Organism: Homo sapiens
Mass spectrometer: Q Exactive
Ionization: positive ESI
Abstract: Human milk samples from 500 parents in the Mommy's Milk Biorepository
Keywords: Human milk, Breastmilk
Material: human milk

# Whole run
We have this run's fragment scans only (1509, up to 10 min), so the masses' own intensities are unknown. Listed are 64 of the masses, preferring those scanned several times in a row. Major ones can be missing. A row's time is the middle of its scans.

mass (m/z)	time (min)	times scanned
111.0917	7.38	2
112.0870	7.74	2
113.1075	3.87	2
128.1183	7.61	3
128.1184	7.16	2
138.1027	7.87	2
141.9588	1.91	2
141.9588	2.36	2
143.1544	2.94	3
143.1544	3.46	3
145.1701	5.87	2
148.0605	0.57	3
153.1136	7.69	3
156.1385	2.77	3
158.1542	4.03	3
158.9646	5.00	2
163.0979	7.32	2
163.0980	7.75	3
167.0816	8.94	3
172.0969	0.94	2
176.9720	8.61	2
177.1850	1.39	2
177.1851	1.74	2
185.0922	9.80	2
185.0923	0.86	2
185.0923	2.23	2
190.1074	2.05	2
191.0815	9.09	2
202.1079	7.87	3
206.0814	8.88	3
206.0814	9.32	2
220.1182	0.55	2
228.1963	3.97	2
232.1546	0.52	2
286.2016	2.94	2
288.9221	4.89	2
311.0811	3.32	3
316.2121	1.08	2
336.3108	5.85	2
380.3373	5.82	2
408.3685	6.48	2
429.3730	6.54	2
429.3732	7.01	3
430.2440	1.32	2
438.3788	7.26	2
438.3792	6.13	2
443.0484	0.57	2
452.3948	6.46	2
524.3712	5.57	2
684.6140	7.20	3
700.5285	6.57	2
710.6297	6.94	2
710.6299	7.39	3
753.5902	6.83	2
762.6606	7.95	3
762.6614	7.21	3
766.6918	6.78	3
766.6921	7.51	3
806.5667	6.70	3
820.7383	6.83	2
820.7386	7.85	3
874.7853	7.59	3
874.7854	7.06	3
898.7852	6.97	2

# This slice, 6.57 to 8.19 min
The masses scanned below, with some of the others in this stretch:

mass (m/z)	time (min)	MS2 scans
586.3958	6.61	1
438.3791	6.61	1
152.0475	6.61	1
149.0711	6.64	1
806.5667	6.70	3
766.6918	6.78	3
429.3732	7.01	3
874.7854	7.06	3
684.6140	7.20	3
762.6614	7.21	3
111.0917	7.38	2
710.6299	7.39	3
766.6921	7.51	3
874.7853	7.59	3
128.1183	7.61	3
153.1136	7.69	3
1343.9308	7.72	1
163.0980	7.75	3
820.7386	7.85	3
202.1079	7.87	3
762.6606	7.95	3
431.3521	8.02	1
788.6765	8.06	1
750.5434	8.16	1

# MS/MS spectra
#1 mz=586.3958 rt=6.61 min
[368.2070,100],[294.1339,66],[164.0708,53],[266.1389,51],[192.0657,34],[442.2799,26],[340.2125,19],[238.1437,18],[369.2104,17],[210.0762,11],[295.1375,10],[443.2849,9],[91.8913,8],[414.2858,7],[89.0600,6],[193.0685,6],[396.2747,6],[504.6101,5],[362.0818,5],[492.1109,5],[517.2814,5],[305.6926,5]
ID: Formula candidates: C31H56NO9+, score 0.66. If C31H56NO9+: assigned ions: 442.2799 C23H40NO7+, 414.2858 C22H40NO6+, 396.2747 C22H38NO5+, 368.2070 C19H30NO6+, 340.2125 C18H30NO5+, 294.1339 C15H20NO5+, 266.1389 C14H20NO4+, 238.1437 C13H20NO3+, 210.0762 C10H12NO4+, 192.0657 C10H10NO3+, 164.0708 C9H10NO2+.

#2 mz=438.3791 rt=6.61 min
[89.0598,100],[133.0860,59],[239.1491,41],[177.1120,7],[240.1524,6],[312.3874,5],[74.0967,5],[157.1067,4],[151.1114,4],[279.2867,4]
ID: C23H52NO6+; most likely C23H48O6 as [M+NH4]+. No structure assigned.
Peak assignments:
151.1114 = C10H15O+
239.1491 = C10H23O6+
Possible structures for C23H48O6 [M+NH4]+ (probability):
0.13 2-[2-[2-[2-(2-tridecoxyethoxy)ethoxy]ethoxy]ethoxy]ethanol, CCCCCCCCCCCCCOCCOCCOCCOCCOCCO
0.08 CCCCCCCCCCCC(C)OCCOCCOCCOCCOCCO (in silico)
0.03 CCCCCCCC(CCCCC)OCCOCCOCCOCCOCCO
0.76 something else

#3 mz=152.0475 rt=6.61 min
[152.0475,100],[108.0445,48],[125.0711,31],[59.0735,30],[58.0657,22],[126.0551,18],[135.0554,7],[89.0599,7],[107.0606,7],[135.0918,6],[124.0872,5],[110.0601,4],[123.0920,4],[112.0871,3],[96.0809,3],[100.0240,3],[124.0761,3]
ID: Ion formula C6H11KNO+; adduct and structure open. This ion alone may not settle the call.

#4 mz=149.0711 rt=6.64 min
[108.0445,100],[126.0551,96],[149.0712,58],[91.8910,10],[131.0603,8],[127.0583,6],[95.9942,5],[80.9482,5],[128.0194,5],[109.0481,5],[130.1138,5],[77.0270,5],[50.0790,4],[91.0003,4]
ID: Ion formula C8H9N2O+; adduct and structure open.

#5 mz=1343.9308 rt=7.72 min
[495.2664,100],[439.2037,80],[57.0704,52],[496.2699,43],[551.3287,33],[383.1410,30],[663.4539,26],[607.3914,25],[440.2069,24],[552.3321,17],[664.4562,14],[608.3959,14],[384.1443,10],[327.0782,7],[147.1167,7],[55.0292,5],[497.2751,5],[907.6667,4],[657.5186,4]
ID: Small ions: 147.1167 C11H15+, 55.0292 C2H3N2+.

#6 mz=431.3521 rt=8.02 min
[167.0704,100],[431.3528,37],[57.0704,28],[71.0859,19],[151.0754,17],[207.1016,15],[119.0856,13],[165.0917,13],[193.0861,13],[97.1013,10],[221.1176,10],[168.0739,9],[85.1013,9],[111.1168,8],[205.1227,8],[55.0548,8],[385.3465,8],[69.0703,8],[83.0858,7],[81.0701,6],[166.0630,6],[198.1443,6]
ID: Best ion formula, uncertain: C28H47O3+.
Peak assignments:
55.0548 = C4H7+
57.0704 = C4H9+
69.0703 = C5H9+
71.0859 = C5H11+
81.0701 = C6H9+
83.0858 = C6H11+
85.1013 = C6H13+
97.1013 = C7H13+
111.1168 = C8H15+
119.0856 = C9H11+
151.0754 = C9H11O2+
165.0917 = C10H13O2+
167.0704 = C9H11O3+
193.0861 = C11H13O3+
205.1227 = C13H17O2+
207.1016 = C12H15O3+
221.1176 = C13H17O3+
385.3465 = C27H45O+ (loss of CH2O2)
431.3528 = C28H47O3+ (precursor)

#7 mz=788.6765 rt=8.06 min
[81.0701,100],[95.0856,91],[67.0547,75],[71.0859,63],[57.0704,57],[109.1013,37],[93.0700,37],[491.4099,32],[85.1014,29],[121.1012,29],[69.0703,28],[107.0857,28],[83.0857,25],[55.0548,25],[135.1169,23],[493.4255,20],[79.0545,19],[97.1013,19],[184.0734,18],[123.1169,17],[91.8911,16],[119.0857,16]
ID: Ion formula C47H91NNaO6+; adduct and structure open. This ion alone may not settle the call.
Peak assignments:
55.0548 = C4H7+
57.0704 = C4H9+
67.0547 = C5H7+
69.0703 = C5H9+
71.0859 = C5H11+
79.0545 = C6H7+
81.0701 = C6H9+
83.0857 = C6H11+
85.1014 = C6H13+
93.0700 = C7H9+
95.0856 = C7H11+
97.1013 = C7H13+
107.0857 = C8H11+
109.1013 = C8H13+
119.0857 = C9H11+
121.1012 = C9H13+
123.1169 = C9H15+
135.1169 = C10H15+
491.4099 = C31H55O4+
493.4255 = C31H57O4+

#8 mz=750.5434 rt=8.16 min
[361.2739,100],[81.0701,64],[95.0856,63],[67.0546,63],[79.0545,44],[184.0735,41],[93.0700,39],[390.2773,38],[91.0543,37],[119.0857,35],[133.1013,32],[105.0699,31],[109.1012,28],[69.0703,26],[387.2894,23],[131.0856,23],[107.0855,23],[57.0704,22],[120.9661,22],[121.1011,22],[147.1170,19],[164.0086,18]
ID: Ion formula C43H77NO7P+; adduct and structure open.
Peak assignments:
57.0704 = C4H9+
67.0546 = C5H7+
69.0703 = C5H9+
79.0545 = C6H7+
81.0701 = C6H9+
91.0543 = C7H7+
93.0700 = C7H9+
95.0856 = C7H11+
105.0699 = C8H9+
107.0855 = C8H11+
109.1012 = C8H13+
119.0857 = C9H11+
121.1011 = C9H13+
131.0856 = C10H11+
133.1013 = C10H13+
147.1170 = C11H15+
184.0735 = C5H15NO4P+
361.2739 = C23H37O3+
387.2894 = C25H39O3+
390.2773 = C20H41NO4P+

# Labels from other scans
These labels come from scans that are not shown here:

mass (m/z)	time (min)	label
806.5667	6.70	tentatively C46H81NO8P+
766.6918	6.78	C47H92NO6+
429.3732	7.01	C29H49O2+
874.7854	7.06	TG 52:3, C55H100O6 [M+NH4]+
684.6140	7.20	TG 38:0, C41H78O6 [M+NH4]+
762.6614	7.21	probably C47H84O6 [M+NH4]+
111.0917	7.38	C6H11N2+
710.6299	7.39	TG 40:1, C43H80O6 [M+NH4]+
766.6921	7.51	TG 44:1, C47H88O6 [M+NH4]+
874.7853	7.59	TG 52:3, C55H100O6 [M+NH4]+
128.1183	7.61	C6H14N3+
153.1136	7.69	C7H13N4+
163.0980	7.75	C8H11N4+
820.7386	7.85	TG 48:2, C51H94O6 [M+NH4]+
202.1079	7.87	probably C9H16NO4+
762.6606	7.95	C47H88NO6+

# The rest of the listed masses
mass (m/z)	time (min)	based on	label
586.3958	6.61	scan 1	not assigned
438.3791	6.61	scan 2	probably C23H48O6 [M+NH4]+
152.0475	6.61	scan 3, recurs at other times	probably C6H11KNO+ (perhaps background, or a peak's tail)
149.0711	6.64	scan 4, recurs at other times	probably C8H9N2O+ (perhaps background, or a peak's tail)
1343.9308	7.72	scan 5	not assigned
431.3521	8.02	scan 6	tentatively C28H47O3+
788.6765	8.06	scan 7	probably C47H91NNaO6+
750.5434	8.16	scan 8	C43H77NO7P+